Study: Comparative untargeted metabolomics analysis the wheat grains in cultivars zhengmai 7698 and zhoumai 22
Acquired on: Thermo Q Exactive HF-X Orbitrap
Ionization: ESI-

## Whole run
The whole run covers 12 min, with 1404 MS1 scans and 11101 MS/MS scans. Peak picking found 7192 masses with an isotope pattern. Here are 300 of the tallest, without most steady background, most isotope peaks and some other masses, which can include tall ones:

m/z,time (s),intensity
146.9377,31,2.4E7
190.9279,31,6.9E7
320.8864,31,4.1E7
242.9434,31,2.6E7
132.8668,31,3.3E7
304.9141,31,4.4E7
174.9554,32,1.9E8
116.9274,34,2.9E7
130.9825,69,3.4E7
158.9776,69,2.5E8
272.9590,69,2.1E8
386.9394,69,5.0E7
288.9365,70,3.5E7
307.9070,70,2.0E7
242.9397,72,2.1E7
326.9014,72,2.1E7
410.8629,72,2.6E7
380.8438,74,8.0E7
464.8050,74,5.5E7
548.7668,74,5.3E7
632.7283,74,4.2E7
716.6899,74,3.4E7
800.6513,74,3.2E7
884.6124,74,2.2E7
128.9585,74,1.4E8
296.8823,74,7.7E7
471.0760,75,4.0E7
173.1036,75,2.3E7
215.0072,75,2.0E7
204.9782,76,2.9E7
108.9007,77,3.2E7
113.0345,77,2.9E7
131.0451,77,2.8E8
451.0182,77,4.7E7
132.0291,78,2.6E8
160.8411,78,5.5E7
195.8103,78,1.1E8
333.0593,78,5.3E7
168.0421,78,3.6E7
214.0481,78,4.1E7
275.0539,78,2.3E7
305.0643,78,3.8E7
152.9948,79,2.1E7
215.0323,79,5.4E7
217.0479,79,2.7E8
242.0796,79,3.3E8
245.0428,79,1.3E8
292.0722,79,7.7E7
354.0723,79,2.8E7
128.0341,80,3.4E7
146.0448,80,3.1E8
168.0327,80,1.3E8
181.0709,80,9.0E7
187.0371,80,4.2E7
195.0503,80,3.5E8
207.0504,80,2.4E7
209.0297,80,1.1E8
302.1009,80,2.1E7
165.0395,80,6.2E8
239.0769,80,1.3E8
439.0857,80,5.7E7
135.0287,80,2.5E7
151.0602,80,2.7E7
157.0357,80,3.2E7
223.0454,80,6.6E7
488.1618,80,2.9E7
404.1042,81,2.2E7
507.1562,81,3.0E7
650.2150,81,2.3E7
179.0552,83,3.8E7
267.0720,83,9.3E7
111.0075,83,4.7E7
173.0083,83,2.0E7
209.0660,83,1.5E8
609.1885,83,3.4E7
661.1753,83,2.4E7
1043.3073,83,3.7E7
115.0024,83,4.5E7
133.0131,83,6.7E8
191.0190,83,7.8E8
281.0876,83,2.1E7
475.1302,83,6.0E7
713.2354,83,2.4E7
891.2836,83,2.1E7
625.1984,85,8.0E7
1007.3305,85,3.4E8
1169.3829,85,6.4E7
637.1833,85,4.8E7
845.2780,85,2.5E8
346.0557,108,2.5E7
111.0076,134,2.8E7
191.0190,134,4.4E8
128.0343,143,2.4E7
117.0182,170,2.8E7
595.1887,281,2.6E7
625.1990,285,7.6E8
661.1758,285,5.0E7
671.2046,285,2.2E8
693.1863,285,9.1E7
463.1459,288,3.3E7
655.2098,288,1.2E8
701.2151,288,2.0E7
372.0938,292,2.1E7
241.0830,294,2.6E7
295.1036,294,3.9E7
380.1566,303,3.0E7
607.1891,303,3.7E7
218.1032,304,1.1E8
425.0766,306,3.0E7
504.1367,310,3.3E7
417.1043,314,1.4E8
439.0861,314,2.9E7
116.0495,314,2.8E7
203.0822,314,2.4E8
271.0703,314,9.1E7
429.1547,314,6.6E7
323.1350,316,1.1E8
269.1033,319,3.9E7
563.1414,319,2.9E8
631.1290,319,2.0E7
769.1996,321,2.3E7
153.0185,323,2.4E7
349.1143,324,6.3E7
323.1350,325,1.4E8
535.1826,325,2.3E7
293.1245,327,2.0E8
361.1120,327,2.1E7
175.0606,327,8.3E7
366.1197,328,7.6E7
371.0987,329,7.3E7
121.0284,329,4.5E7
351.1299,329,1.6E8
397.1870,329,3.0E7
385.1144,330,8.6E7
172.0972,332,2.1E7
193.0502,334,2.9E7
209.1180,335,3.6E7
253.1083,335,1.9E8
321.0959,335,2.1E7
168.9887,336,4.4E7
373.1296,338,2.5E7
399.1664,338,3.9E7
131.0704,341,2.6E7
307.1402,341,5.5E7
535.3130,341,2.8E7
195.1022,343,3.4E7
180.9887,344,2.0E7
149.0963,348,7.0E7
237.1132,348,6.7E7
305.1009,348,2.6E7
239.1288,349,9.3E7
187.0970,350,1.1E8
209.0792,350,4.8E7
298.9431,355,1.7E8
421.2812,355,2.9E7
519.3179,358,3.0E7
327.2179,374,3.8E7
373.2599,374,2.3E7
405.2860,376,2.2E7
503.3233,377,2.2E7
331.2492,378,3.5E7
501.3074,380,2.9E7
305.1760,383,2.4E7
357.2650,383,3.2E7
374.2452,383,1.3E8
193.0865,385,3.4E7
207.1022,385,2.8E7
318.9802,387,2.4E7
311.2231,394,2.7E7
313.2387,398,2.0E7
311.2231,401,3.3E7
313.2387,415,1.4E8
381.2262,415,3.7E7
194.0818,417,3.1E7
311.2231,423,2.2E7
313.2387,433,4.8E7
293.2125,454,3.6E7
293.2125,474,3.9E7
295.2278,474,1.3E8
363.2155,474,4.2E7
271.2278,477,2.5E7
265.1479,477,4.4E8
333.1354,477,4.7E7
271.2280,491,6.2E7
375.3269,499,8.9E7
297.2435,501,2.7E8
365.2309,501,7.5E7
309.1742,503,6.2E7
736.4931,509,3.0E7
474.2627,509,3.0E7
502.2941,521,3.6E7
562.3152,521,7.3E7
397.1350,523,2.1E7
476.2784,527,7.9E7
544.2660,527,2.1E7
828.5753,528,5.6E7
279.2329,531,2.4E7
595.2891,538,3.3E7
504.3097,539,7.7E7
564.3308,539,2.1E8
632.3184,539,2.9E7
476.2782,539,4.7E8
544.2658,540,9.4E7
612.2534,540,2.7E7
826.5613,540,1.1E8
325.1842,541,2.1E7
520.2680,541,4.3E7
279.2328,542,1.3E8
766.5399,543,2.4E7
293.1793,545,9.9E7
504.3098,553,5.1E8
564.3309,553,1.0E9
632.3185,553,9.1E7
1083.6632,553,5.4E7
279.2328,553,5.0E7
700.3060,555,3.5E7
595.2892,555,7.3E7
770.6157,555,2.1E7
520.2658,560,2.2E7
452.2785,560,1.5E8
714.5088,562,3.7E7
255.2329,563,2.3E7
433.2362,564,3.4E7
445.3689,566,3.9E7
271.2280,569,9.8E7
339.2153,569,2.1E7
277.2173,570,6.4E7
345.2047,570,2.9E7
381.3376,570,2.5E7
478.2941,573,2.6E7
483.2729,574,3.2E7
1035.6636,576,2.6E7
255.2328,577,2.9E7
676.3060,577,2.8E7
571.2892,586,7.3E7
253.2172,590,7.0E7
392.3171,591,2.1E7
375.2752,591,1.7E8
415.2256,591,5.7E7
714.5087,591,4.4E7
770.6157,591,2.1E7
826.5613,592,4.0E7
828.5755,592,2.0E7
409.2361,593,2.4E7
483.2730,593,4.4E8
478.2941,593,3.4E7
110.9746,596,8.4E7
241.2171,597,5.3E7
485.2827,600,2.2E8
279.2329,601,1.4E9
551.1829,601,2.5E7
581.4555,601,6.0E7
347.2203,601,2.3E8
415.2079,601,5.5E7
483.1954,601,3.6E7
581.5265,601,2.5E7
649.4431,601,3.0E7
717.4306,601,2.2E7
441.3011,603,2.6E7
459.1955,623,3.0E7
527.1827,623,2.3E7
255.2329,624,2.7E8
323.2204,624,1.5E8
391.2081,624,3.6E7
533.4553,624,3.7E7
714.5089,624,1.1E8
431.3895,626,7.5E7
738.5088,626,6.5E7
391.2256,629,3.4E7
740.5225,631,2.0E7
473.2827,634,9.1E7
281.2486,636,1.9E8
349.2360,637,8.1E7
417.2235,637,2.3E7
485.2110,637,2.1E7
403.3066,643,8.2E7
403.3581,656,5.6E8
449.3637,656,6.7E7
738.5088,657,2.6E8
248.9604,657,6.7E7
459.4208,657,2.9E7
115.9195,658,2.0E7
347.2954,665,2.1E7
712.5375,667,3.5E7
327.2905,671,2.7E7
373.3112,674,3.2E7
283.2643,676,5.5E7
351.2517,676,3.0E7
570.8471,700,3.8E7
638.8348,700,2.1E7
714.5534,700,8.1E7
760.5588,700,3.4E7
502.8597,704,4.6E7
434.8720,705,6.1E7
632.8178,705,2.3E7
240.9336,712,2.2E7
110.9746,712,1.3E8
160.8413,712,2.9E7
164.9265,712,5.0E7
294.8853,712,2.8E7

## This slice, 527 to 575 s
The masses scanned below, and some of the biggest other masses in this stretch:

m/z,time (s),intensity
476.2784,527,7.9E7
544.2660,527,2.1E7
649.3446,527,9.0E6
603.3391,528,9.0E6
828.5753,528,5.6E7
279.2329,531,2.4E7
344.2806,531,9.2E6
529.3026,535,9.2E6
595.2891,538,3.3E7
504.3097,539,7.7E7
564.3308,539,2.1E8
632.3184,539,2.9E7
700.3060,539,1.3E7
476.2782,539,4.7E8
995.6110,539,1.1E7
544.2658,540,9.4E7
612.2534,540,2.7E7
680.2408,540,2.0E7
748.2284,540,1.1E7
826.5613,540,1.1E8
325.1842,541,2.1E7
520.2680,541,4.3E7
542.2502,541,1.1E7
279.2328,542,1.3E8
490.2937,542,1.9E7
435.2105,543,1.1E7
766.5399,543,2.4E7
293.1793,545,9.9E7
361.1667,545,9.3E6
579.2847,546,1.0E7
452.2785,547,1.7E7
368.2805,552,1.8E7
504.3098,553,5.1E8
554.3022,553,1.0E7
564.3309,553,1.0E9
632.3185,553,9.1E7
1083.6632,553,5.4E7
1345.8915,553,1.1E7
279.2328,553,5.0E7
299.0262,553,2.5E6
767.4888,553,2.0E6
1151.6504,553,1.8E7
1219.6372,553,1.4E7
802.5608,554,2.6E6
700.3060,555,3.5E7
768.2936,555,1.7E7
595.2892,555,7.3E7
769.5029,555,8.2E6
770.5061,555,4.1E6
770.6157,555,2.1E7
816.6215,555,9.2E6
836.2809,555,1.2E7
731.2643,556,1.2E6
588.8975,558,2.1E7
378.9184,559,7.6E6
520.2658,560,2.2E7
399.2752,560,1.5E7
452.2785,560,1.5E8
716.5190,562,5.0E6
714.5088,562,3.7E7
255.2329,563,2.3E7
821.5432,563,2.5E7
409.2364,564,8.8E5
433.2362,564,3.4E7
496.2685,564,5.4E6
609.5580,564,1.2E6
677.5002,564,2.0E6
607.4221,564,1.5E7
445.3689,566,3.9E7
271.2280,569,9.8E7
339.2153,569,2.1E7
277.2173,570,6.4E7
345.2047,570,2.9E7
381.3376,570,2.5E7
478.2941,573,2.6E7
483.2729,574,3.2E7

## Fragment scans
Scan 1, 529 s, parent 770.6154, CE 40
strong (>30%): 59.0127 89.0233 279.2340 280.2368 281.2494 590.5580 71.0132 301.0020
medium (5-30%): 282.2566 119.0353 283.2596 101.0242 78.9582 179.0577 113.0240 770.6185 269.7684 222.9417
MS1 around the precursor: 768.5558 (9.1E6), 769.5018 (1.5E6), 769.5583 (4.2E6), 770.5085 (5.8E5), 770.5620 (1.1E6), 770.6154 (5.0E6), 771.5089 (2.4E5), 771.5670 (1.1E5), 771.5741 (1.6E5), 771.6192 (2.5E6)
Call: Likely the lipid HexCer 38:1;O3 (C44H85NO9, [M-H]-). This scan alone may not settle the call. Confidence 0.74.
Assigned peaks:
  59.0127 C2H3O2-
  71.0132 C3H3O2-
  89.0233 C3H5O3-
  101.0242 C4H5O3-
  113.0240 C5H5O3-
  179.0577 C9H9NO3-•
  770.6185 precursor

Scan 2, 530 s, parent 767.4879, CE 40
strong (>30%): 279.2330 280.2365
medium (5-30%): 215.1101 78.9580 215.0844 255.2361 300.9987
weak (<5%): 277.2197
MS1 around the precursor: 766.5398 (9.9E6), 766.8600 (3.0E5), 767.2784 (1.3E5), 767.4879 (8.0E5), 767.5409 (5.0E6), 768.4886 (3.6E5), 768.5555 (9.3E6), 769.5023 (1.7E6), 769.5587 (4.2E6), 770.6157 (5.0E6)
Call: Composition C42H72O10P-; not identified further. The spectrum may be mixed.

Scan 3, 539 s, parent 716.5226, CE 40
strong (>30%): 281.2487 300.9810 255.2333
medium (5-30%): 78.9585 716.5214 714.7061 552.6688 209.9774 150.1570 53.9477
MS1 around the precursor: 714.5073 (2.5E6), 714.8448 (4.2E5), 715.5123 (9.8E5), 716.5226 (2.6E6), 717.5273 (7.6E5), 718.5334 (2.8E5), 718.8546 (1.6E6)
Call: Composition C39H75NO8P-; not identified further. This scan alone may not settle the call.

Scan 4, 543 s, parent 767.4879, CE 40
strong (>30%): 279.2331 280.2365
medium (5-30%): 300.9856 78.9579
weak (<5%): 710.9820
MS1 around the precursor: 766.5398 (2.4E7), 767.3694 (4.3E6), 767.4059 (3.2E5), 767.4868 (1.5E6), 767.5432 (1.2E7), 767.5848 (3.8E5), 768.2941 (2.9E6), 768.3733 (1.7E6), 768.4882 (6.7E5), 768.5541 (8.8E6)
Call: Composition C42H72O10P-; not identified further. The spectrum may be mixed.

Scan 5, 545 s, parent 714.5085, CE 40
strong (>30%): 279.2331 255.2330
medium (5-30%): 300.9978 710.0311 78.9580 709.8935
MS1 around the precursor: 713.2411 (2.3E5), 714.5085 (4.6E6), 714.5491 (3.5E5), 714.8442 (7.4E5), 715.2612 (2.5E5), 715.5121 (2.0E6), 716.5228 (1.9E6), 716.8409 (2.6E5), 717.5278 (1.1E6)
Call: Composition C39H73NO8P-; not identified further. This scan alone may not settle the call.

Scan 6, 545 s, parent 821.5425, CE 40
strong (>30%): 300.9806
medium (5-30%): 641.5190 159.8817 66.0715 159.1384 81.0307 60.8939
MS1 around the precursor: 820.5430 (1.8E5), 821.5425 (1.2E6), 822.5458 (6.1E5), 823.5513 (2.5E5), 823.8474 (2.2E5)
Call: Tentative composition C46H77O12-. Confidence 0.69.
Assigned peaks:
  159.1384 C9H19O2-

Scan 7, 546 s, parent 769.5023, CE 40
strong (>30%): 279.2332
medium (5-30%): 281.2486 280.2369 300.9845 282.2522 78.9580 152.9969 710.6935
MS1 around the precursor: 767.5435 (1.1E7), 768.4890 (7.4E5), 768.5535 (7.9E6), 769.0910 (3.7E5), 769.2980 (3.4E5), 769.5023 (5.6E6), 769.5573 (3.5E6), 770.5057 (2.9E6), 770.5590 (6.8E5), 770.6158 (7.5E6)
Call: Composition C42H74O10P-; not identified further. This scan alone may not settle the call.

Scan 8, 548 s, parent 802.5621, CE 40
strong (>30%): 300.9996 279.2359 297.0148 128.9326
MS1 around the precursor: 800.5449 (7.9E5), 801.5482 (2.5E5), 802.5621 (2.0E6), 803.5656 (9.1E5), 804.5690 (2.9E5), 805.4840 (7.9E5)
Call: Tentative composition C43H81NO10P-.

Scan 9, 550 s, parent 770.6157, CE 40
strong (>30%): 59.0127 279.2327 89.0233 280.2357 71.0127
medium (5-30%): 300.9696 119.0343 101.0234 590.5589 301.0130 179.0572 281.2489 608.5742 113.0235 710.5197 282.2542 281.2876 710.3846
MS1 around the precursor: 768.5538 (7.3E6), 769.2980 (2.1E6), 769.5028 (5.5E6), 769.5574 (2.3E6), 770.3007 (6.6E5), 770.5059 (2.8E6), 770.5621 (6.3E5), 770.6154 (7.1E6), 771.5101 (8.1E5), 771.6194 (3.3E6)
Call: Likely the lipid HexCer 38:1;O3 (C44H85NO9, [M-H]-). Confidence 0.87.
Assigned peaks:
  59.0127 C2H3O2-
  71.0127 C3H3O2-
  89.0233 C3H5O3-
  101.0234 C4H5O3-
  113.0235 C5H5O3-
  119.0343 C4H7O4-
  179.0572 C9H9NO3-•
  608.5742 C42H74NO-

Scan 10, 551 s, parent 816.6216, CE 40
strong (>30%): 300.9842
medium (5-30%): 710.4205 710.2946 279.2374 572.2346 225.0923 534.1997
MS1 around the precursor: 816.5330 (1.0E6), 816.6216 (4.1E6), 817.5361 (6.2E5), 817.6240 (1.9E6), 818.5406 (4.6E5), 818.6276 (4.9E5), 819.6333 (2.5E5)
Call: This mass peaks at the same time as that of scan 1, and together they fit one molecule, C44H85NO9, as [M-H]- there and [M+HCOO]- here. So this ion is probably C45H86NO11-.

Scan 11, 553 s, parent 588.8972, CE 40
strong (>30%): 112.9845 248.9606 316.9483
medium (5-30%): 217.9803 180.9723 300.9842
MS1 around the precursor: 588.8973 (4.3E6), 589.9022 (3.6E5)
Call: Reads as inorganic or metal-containing ion. Confidence 0.80.

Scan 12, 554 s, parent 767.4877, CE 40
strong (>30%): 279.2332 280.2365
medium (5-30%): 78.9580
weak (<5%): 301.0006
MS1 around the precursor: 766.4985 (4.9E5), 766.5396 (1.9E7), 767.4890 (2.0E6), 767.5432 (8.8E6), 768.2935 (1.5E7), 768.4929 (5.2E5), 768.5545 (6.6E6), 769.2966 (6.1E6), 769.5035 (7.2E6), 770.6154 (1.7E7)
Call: Composition C42H72O10P-; not identified further. The spectrum may be mixed.

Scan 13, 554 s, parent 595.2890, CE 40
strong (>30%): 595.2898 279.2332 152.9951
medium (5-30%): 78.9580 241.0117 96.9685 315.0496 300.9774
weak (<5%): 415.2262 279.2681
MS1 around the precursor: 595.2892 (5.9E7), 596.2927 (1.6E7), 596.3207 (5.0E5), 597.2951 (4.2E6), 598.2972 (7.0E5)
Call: Lipid LPI 18:2 (C27H49O12P, [M-H]-), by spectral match. (lysophosphatidylinositol).
Assigned peaks:
  78.9580 O3P-
  96.9685 H2O4P-
  152.9951 C3H6O5P-
  315.0496 C16H11O7-
  595.2898 precursor

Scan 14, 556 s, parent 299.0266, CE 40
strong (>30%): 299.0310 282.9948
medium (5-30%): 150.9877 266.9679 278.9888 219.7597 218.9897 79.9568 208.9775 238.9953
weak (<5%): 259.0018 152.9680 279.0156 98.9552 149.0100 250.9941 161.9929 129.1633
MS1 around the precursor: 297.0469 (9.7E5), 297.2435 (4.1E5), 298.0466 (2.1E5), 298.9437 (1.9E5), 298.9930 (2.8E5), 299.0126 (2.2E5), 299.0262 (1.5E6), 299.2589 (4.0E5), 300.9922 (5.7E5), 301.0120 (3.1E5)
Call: Candidate ion formulas, none certain: C9H7N4O8-, score 0.21. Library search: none.

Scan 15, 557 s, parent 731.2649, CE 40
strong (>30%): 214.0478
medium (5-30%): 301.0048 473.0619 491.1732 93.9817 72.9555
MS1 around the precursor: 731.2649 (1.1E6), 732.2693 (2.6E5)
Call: Candidate ion formulas, none certain: C28H48N2O18P-, score 0.11. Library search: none.

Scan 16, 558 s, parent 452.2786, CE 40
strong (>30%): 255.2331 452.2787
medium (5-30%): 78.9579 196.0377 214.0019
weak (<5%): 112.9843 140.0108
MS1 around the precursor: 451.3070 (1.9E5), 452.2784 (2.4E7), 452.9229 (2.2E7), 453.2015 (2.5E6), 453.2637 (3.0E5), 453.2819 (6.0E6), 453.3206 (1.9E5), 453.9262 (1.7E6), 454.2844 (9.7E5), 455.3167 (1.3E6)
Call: C21H44NO7P, seen as [M-H]-: LPE 16:0.
Assigned peaks:
  78.9579 O3P-
  140.0108 C2H7NO4P-
  452.2787 precursor

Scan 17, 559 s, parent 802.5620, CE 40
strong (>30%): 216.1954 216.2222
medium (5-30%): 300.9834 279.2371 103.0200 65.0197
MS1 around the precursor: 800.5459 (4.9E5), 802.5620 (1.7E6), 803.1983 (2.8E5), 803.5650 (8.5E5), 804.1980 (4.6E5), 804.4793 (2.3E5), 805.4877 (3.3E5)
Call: Tentatively the lipid PC 34:2 (C42H80NO8P, [M+HCOO]-).

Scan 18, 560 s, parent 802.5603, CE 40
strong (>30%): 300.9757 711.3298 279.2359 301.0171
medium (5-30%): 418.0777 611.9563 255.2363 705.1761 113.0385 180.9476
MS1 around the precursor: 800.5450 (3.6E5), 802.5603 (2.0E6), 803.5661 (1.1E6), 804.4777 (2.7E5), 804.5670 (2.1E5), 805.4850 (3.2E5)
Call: Composition C43H81NO10P-; not identified further.

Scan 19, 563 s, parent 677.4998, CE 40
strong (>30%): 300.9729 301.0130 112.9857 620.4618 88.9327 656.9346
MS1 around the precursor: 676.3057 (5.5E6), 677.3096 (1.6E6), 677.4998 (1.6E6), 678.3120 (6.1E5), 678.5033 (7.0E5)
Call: Tentative composition C40H69O8-. Some main peaks are unassigned, so the spectrum may be mixed.

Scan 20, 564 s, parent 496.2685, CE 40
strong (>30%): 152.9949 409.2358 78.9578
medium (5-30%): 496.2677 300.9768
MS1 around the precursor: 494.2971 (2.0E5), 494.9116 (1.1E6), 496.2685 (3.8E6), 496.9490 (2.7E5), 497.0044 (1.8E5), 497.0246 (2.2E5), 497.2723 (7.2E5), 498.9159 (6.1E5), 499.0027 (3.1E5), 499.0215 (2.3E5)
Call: Likely the lipid LPS 16:0 (C22H44NO9P, [M-H]-). Confidence 0.86.
Assigned peaks:
  78.9578 O3P-
  152.9949 C3H6O5P-
  496.2677 precursor

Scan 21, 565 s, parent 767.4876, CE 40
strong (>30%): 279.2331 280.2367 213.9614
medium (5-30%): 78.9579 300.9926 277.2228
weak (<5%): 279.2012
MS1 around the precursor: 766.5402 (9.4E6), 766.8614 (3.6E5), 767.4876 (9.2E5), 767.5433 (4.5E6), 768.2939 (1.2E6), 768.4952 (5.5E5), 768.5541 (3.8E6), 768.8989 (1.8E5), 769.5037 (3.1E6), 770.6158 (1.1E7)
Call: Composition C42H72O10P-; not identified further. The spectrum may be mixed.

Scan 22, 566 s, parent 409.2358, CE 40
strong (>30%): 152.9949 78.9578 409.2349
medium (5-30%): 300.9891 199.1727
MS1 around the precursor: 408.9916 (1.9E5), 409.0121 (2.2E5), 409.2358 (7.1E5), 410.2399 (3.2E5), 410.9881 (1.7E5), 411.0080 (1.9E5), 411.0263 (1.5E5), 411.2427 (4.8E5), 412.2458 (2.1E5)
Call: Likely the lipid LPA 16:0 (C19H39O7P, [M-H]-). Confidence 0.82.
Assigned peaks:
  78.9578 O3P-
  152.9949 C3H6O5P-
  409.2349 precursor

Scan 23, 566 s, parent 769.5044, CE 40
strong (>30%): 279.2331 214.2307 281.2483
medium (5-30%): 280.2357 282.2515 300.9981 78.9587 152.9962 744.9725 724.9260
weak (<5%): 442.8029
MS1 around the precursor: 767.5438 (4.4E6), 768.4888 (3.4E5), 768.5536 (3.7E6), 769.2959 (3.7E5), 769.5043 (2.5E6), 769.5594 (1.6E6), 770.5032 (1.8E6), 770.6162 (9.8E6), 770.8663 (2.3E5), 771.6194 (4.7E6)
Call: Tentative composition C42H74O10P-. This scan alone may not settle the call.

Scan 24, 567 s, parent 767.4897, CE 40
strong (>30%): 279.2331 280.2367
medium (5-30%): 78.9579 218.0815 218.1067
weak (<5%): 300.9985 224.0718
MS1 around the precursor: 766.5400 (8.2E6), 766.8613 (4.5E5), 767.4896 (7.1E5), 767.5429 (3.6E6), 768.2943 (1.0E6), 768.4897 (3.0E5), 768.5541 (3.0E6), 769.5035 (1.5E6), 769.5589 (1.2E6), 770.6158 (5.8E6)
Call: Composition C42H72O10P-; not identified further. The spectrum may be mixed.

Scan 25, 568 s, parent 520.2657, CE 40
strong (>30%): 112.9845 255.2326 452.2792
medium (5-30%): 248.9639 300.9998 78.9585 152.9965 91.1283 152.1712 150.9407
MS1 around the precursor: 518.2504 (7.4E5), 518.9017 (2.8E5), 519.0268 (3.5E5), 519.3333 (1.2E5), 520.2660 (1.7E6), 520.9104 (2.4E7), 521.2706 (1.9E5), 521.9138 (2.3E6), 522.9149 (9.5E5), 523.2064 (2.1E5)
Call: Elutes with scan 16, and the two masses fit one molecule, C21H44NO7P, as [M-H]- there and [M-H+HCOONa]- here. That would make the ion C22H44NNaO9P-.

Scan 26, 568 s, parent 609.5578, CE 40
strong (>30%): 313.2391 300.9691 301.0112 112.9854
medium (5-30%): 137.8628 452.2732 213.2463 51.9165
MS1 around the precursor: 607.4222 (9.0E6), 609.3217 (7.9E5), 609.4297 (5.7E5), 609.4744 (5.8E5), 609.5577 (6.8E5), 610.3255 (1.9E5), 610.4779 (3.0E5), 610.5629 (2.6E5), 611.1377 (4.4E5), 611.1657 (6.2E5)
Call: Reads as inorganic or metal-containing ion. This scan alone may not settle the call. Confidence 0.78. The spectrum may be mixed.

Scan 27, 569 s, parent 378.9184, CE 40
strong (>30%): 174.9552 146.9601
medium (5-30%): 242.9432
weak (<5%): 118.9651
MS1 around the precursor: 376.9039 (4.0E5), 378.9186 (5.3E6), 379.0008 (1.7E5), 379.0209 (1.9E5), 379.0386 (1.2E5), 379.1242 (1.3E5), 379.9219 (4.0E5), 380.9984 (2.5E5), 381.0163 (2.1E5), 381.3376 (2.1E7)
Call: Reads as inorganic or metal-containing ion. Confidence 0.80.

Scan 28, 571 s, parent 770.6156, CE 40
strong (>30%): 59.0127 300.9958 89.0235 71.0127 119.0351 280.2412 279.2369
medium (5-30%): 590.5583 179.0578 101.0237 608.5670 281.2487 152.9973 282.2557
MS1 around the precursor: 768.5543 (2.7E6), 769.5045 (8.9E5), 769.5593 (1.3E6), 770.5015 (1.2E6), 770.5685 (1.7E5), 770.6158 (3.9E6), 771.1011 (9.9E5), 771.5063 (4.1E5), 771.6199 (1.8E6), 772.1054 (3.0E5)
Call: Likely the lipid HexCer 38:1;O3 (C44H85NO9, [M-H]-). Confidence 0.86.
Assigned peaks:
  59.0127 C2H3O2-
  71.0127 C3H3O2-
  89.0235 C3H5O3-
  101.0237 C4H5O3-
  119.0351 C4H7O4-
  179.0578 C9H9NO3-•

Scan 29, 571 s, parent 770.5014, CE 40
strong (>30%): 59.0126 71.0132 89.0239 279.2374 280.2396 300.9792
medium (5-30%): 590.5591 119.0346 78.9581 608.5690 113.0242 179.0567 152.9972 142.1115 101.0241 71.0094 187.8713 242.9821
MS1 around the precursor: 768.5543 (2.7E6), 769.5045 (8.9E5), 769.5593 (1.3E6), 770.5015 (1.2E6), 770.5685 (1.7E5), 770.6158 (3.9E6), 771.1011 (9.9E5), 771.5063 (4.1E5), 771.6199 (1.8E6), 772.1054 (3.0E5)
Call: No formula scored well. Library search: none. The spectrum may be mixed.

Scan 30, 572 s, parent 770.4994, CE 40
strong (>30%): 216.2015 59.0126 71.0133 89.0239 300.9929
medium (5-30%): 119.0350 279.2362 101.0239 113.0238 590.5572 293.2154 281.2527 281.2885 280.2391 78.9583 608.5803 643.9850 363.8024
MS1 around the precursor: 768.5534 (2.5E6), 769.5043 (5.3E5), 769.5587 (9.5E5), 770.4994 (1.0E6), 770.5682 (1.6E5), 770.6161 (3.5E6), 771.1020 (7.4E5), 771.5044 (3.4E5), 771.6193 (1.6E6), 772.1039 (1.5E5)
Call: No formula scored well. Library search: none. The spectrum may be mixed.

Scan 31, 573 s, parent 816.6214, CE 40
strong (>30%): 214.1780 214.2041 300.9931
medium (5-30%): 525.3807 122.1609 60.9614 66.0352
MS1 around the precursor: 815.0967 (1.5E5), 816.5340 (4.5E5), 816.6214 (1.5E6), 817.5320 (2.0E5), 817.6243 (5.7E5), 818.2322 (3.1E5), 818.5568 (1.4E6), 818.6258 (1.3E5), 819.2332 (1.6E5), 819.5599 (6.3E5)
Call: This mass peaks at the same time as that of scan 1, and the two masses fit one molecule, C44H85NO9, as [M-H]- there and [M+HCOO]- here. That would make the ion C45H86NO11-.

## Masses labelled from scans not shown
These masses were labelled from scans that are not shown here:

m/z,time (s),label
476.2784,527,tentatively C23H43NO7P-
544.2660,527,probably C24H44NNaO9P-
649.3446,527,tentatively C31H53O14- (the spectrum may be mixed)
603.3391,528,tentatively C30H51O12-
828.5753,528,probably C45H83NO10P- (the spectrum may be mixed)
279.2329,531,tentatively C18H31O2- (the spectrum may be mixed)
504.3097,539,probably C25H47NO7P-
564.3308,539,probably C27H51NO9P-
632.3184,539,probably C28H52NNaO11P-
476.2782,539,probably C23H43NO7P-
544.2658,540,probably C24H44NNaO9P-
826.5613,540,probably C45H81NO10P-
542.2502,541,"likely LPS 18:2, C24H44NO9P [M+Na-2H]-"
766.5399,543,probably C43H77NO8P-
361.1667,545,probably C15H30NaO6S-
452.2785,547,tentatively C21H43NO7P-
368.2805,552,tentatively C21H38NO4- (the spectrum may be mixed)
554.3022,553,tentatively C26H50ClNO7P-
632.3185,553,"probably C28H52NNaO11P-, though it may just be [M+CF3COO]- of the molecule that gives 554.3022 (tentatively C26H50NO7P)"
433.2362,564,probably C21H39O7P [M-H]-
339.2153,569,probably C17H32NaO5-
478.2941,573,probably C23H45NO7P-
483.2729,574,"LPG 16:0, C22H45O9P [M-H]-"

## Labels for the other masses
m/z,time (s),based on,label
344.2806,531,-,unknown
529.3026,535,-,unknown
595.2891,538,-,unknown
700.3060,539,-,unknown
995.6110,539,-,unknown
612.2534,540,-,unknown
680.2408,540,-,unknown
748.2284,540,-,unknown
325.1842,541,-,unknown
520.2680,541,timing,probably [M-H]- of the molecule that gives 542.2502 (likely LPS 18:2)
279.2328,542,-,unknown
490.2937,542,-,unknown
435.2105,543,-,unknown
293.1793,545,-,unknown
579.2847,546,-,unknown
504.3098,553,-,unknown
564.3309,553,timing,probably [M+HCOO]- of the molecule that gives 554.3022 (tentatively C26H50NO7P)
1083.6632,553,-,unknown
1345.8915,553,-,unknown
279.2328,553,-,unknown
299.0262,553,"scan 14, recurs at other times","unknown (perhaps background, or a peak's tail)"
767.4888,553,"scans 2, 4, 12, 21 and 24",probably C42H72O10P- (the spectrum may be mixed)
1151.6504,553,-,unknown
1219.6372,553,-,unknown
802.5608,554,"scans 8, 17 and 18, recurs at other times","tentatively PC 34:2, C42H80NO8P [M+HCOO]- (perhaps background, or a peak's tail)"
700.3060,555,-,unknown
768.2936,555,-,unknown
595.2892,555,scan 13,"putatively LPI 18:2, C27H49O12P [M-H]-"
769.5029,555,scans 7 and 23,probably C42H74O10P-
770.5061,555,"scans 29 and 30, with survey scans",probably an isotope peak of 769.5029
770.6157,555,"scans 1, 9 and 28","likely HexCer 38:1;O3, C44H85NO9 [M-H]-"
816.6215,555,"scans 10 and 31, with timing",probably [M+HCOO]- of the molecule that gives 770.6157 (likely HexCer 38:1;O3)
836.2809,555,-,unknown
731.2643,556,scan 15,unknown
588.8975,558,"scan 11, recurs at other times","probably an inorganic or metal-containing ion (perhaps background, or a peak's tail)"
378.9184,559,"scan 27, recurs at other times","probably an inorganic or metal-containing ion (perhaps background, or a peak's tail)"
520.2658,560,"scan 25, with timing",probably [M-H+HCOONa]- of the molecule that gives 452.2785 (putatively LPE 16:0)
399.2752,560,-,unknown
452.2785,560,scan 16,"putatively LPE 16:0, C21H44NO7P [M-H]-"
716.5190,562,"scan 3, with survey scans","probably an isotope peak of 714.5088, and not the ion that its scan alone suggests"
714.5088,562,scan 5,probably C39H73NO8P-
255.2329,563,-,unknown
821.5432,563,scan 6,tentatively C46H77O12-
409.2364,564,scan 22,"likely LPA 16:0, C19H39O7P [M-H]-"
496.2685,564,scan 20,"likely LPS 16:0, C22H44NO9P [M-H]-"
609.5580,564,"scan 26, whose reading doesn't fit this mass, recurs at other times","unknown (perhaps background, or a peak's tail)"
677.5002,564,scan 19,tentatively C40H69O8- (the spectrum may be mixed)
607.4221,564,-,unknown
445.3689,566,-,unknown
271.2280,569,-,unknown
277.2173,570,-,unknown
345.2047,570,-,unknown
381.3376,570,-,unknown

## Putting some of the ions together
- At 541 s, 2 masses probably come from one molecule, likely LPS 18:2 (C24H44NO9P): 542.2502 [M+Na-2H]- and 520.2680 [M-H]-.
- At 553 s, 2 masses probably come from one molecule, C26H50NO7P: 554.3022 [M+Cl]- and 564.3309 [M+HCOO]-.
- At 555 s, 2 masses probably come from one molecule, likely HexCer 38:1;O3 (C44H85NO9): 770.6157 [M-H]- and 816.6215 [M+HCOO]-.
- At 560 s, 2 masses probably come from one molecule, putatively LPE 16:0 (C21H44NO7P): 452.2785 [M-H]- and 520.2658 [M-H+HCOONa]-.